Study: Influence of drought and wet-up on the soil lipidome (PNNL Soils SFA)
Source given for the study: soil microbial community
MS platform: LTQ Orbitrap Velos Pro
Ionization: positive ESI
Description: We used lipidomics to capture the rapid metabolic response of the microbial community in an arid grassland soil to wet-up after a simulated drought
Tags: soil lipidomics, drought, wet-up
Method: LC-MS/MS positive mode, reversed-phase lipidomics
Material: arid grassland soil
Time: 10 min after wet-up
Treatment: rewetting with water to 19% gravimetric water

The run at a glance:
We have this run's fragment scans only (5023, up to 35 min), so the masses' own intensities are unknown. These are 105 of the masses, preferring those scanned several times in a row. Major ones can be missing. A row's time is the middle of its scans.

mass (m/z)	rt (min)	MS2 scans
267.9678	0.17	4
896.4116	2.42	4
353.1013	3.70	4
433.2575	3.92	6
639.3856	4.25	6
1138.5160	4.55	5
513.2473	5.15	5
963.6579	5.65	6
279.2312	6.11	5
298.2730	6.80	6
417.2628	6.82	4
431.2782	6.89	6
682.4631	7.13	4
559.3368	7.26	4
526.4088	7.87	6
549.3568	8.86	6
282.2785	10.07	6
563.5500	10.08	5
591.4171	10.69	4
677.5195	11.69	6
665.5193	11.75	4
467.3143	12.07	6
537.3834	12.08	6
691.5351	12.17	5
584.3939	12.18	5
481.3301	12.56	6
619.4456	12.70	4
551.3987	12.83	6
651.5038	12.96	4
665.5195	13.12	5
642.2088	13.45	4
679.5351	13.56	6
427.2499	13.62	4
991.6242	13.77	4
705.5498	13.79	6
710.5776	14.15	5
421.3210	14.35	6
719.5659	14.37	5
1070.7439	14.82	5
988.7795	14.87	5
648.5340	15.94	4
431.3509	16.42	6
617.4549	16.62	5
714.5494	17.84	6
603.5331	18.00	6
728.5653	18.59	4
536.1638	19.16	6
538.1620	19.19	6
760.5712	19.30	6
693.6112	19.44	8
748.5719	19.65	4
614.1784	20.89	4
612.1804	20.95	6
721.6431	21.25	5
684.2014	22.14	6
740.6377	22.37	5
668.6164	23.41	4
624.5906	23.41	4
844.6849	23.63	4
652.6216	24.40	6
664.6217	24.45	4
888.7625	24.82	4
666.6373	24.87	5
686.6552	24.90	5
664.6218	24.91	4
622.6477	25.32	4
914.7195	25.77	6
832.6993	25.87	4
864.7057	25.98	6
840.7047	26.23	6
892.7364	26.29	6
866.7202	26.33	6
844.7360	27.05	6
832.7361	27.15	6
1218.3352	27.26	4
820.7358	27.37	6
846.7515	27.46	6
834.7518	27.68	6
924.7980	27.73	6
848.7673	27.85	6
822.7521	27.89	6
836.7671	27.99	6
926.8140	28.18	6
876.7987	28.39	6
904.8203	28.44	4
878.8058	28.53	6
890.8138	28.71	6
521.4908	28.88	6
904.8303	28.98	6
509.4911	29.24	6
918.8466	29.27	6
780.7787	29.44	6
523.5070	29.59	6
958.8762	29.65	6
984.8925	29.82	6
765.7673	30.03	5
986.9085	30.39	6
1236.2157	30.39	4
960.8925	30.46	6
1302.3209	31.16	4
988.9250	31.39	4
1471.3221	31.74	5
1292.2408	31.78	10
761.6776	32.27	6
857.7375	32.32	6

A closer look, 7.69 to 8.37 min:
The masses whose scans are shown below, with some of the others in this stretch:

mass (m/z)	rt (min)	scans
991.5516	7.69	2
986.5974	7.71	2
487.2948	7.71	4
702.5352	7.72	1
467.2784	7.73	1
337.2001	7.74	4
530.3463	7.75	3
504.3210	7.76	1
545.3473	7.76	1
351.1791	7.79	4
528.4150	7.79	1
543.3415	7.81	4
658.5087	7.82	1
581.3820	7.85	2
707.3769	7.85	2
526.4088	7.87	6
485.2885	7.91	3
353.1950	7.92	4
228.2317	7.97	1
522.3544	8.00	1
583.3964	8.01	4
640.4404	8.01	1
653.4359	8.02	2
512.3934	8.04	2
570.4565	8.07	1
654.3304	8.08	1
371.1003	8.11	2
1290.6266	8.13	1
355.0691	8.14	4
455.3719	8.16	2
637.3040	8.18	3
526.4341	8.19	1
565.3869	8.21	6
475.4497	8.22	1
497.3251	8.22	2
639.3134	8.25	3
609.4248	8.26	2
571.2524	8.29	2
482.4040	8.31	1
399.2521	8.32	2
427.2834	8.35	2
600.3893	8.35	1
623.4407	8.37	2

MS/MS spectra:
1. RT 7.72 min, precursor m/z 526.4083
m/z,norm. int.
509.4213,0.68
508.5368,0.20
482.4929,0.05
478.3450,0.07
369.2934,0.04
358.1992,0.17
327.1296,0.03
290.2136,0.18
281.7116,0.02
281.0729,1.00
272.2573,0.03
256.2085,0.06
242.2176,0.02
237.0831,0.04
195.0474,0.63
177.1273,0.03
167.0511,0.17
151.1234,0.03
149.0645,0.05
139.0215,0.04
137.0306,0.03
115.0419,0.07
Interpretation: Ion formula C30H56NO6+; adduct and structure open. A better scan would help confirm this. Much of the strong signal is not assigned to this ion.

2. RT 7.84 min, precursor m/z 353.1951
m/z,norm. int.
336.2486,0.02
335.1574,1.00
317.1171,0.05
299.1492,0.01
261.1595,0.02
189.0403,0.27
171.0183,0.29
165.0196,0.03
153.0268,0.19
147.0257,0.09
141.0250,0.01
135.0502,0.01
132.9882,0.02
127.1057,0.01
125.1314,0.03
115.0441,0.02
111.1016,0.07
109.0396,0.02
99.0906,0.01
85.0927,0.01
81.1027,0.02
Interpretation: Ion formula C19H29O6+; adduct and structure open. A better scan would help confirm this. Much of the strong signal is not assigned to this ion.

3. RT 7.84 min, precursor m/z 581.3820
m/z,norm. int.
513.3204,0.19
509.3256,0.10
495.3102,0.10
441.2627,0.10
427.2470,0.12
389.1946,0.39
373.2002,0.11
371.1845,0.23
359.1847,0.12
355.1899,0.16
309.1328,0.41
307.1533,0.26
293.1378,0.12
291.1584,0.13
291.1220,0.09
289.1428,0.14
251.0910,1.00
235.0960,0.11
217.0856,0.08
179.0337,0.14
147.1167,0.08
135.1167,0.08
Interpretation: Best ion formula, uncertain: C36H53O6+.
Peak assignments: 513.3204: C31H45O6+ loss of C5H8; 509.3256: C32H45O5+ loss of C4H8O; 495.3102: C31H43O5+ loss of C5H10O; 441.2627: C27H37O5+ loss of C9H16O; 427.2470: C26H35O5+ loss of C10H18O; 389.1946: C22H29O6+ loss of C14H24; 373.2002: C22H29O5+; 371.1845: C22H27O5+; 359.1847: C21H27O5+; 355.1899: C22H27O4+; 309.1328: C16H21O6+; 307.1533: C17H23O5+; 293.1378: C16H21O5+; 291.1584: C17H23O4+; 291.1220: C16H19O5+; 289.1428: C17H21O4+; 251.0910: C13H15O5+; 235.0960: C13H15O4+; 217.0856: C13H13O3+; 179.0337: C9H7O4+; 147.1167: C11H15+; 135.1167: C10H15+

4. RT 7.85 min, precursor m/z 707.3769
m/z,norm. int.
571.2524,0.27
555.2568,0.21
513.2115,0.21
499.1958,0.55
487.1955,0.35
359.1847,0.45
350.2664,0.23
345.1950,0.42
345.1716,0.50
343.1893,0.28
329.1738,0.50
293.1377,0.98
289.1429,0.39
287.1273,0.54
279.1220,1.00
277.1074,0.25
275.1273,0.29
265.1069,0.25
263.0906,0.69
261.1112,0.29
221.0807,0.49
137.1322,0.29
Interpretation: Low-mass fragments fit 137.1322 C10H17+.

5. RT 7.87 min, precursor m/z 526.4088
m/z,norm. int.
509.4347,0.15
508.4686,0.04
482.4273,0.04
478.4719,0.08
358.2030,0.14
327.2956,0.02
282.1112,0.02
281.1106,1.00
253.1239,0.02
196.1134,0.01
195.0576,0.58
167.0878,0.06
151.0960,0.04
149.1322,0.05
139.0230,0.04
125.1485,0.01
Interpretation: Ion formula C30H56NO6+; adduct and structure open. A better scan would help confirm this. Much of the strong signal is not assigned to this ion.

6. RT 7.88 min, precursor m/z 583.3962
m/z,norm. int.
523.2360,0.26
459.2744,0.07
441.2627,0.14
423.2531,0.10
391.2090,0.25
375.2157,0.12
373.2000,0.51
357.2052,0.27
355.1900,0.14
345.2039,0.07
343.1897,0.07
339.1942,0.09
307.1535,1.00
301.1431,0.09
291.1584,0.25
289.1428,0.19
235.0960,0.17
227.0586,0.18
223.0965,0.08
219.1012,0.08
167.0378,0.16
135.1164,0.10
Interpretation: Low-mass fragments fit 135.1164 C10H15+. Ranked ion formulas (unconfirmed): C36H55O6+ 0.29.

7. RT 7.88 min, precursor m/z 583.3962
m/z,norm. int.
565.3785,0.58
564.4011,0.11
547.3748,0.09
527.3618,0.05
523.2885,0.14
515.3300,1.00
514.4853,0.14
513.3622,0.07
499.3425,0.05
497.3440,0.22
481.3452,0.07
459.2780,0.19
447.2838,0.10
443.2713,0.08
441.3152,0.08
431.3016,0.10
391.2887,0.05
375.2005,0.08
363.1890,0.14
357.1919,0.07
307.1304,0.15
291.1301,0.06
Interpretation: Best ion formula, uncertain: C36H55O6+. Much of the strong signal is not assigned to this ion.

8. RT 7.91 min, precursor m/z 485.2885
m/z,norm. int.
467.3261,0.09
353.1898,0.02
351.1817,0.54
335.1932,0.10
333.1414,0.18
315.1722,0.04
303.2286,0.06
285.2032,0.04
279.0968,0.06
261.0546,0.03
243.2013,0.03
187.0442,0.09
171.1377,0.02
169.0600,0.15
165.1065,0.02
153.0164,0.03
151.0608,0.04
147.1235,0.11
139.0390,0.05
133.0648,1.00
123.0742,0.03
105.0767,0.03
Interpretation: Low-mass fragments fit 169.0600 C7H9N2O3+, 147.1235 C5H15N4O+.

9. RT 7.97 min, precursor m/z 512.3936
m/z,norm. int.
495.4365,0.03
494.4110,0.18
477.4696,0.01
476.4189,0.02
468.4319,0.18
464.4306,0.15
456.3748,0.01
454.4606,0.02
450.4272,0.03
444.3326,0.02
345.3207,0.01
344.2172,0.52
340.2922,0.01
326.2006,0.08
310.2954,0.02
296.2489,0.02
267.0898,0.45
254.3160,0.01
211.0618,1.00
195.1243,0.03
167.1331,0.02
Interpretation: Best ion formula, uncertain: C29H54NO6+. A better scan would help confirm this.

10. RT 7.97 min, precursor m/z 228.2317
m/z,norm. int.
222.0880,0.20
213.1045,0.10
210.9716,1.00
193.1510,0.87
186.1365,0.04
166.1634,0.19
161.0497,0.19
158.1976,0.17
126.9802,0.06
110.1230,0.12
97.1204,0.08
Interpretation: Best ion formula, uncertain: C14H30NO+. Much of the strong signal is not assigned to this ion.

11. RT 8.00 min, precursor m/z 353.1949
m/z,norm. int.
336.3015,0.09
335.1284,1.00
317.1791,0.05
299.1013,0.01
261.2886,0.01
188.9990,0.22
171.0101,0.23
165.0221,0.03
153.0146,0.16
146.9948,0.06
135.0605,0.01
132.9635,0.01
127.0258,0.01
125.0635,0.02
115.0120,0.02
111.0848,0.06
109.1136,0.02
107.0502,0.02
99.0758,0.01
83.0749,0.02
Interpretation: Ion formula C19H29O6+; adduct and structure open. A better scan would help confirm this. Much of the strong signal is not assigned to this ion.

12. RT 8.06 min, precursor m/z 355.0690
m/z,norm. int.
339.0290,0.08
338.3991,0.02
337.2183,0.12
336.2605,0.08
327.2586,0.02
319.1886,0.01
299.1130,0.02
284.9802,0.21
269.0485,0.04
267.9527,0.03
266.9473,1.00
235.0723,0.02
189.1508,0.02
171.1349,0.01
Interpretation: Reads as siloxane background ion. A better scan would help confirm this.

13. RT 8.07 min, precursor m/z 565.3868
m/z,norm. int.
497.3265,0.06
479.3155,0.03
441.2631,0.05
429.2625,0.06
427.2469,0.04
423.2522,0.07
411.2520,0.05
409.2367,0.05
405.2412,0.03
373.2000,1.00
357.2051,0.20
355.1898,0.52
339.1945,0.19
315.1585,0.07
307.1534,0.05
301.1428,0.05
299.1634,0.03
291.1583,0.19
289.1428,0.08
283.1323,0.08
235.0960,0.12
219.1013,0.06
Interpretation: Best ion formula, uncertain: C36H53O5+. Class: Prenol lipids.
Peak assignments: 497.3265: C31H45O5+ loss of C5H8; 441.2631: C27H37O5+ loss of C9H16; 429.2625: C26H37O5+ loss of C10H16; 427.2469: C26H35O5+ loss of C10H18; 423.2522: C27H35O4+ loss of C9H18O; 411.2520: C26H35O4+ loss of C10H18O; 409.2367: C26H33O4+ loss of C10H20O; 373.2000: C22H29O5+ loss of C14H24; 357.2051: C22H29O4+; 355.1898: C22H27O4+; 339.1945: C22H27O3+; 315.1585: C19H23O4+; 307.1534: C17H23O5+; 301.1428: C18H21O4+; 291.1583: C17H23O4+; 289.1428: C17H21O4+; 283.1323: C18H19O3+; 235.0960: C13H15O4+; 219.1013: C13H15O3+

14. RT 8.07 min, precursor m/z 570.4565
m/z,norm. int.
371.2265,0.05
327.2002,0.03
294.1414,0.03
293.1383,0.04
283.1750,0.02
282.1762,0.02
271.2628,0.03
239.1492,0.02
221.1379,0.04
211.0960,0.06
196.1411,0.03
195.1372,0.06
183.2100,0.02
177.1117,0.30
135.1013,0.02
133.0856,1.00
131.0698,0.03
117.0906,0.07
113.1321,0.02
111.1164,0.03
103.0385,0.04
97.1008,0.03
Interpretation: Ion C29H64NO9+, likely [M+NH4]+ of C29H60O9; structure open. Class: Organooxygen compounds.
Chance of each structure for C29H60O9 [M+NH4]+: CCCCCCCCCCCC(C)OCCOCCOCCOCCOCCOCCOCCOCCO: 0.27; CCCCCCCCCCCCCOCCOCCOCCOCCOCCOCCOCCOCCO: 0.18; something else: 0.55
Peak assignments: 371.2265: C16H35O9+ loss of C13H29N; 211.0960: C11H15O4+; 195.1372: C12H19O2+; 177.1117: C8H17O4+; 133.0856: C6H13O3+; 117.0906: C6H13O2+; 103.0385: C4H7O3+

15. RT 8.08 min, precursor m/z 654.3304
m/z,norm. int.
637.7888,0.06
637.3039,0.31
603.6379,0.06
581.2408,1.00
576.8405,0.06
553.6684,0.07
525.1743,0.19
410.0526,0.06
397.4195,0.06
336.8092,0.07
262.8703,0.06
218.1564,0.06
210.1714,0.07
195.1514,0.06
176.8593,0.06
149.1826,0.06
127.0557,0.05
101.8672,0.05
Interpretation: Best ion formula, uncertain: C33H54NO8P2+. This spectrum alone may not be enough to confirm it.
Chance of each structure for C33H50O8P2 [M+NH4]+: CC(C)(C)c1ccc(OP2(=O)OCC3(CO2)COP(=O)(Oc2ccc(C(C)(C)C)cc2C(C)(C)C)OC3)c(C(C)(C)C)c1: 0.25; something else: 0.75
Peak assignments: 637.3039: C33H51O8P2+ loss of NH3; 581.2408: C29H43O8P2+ loss of C4H11N

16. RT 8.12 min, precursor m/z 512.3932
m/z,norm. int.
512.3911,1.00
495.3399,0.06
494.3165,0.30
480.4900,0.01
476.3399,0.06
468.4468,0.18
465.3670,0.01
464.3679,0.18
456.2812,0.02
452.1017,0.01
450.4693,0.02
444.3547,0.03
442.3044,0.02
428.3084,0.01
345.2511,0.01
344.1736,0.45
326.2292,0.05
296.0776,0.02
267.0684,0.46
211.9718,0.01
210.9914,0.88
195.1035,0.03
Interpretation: Best ion formula, uncertain: C29H54NO6+. A better scan would help confirm this. Much of the strong signal is not assigned to this ion.

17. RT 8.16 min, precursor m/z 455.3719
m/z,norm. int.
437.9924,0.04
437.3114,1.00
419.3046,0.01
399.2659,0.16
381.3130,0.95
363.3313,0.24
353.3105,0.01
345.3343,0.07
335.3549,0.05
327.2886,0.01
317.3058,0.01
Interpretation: Best ion formula, uncertain: C27H51O5+. A better scan would help confirm this. Much of the strong signal is not assigned to this ion.

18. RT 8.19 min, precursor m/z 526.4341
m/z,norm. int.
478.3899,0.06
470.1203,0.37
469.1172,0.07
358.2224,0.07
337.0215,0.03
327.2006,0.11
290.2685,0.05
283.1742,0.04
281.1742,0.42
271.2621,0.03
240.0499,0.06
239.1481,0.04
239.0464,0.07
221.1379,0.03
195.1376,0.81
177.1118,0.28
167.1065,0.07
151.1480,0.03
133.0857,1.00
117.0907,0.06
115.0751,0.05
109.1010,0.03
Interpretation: Low-mass fragments fit 133.0857 C6H13O3+, 117.0907 C6H13O2+.

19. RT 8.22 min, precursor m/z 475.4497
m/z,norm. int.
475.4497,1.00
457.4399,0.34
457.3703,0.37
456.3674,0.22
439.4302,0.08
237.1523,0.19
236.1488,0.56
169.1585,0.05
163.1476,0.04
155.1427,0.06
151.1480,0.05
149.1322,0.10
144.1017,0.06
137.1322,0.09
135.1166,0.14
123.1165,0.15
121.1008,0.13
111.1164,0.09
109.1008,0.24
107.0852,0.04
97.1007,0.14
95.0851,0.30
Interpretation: Best ion formula, uncertain: C32H59O2+.
Peak assignments: 475.4497: C32H59O2+ precursor; 457.4399: C32H57O+ loss of H2O; 439.4302: C32H55+ loss of 2 H2O; 169.1585: C11H21O+; 163.1476: C12H19+; 155.1427: C10H19O+; 151.1480: C11H19+; 149.1322: C11H17+; 137.1322: C10H17+; 135.1166: C10H15+; 123.1165: C9H15+; 121.1008: C9H13+; 111.1164: C8H15+; 109.1008: C8H13+; 107.0852: C8H11+; 97.1007: C7H13+; 95.0851: C7H11+

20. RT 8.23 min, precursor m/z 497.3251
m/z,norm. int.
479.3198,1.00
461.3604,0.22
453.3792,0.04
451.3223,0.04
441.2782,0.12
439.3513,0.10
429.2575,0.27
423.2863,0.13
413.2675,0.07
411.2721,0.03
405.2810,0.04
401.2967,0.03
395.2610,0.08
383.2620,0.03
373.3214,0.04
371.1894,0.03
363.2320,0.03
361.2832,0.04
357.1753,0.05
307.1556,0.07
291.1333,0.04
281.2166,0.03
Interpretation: Best ion formula, uncertain: C31H45O5+.

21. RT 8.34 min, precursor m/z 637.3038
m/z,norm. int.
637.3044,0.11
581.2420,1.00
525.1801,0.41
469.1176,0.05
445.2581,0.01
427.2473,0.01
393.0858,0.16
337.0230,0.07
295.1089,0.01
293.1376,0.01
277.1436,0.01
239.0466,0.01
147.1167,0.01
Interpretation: Precursor loses C4H8 to 581.2420. Ranked ion formulas (unconfirmed): C29H49O15+ 0.83. The first would be C29H48O15 as [M+H]+. If C29H49O15+: assigned product ions: 581.2420 C25H41O15+, 525.1801 C21H33O15+, 469.1176 C17H25O15+, 393.0858 C11H21O15+.

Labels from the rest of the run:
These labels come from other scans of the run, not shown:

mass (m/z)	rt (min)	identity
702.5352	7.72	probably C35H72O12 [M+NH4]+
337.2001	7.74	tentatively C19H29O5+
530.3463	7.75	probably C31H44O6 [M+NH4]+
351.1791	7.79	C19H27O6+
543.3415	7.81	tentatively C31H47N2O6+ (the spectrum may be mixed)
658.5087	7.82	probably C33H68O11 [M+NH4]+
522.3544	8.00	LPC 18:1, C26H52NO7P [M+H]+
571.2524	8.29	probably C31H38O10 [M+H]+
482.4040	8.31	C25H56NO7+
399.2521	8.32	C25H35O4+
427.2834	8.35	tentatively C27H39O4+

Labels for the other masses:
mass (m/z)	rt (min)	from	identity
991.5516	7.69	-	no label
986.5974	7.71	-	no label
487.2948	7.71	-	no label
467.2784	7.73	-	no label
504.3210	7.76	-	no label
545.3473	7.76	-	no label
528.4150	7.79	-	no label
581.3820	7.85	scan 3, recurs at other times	tentatively C36H53O6+ (perhaps background, or a peak's tail)
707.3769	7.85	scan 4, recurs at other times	no label (perhaps background, or a peak's tail)
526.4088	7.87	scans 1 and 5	probably C30H56NO6+ (the spectrum may be mixed)
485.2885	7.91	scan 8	no label
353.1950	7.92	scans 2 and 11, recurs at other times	probably C19H29O6+ (the spectrum may be mixed) (perhaps background, or a peak's tail)
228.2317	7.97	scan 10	tentatively C14H30NO+ (the spectrum may be mixed)
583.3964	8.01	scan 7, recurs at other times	tentatively C36H55O6+ (the spectrum may be mixed) (perhaps background, or a peak's tail)
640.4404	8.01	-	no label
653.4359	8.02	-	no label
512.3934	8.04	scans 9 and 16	tentatively C29H54NO6+
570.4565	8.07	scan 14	probably C29H60O9 [M+NH4]+
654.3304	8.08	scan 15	tentatively C33H54NO8P2+
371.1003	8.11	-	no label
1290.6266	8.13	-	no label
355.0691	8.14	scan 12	probably a siloxane background ion
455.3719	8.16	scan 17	tentatively C27H51O5+ (the spectrum may be mixed)
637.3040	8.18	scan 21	no label
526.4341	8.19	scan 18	no label
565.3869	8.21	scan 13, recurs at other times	tentatively C36H53O5+ (perhaps background, or a peak's tail)
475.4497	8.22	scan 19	tentatively C32H59O2+
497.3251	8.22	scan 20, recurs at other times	tentatively C31H45O5+ (perhaps background, or a peak's tail)
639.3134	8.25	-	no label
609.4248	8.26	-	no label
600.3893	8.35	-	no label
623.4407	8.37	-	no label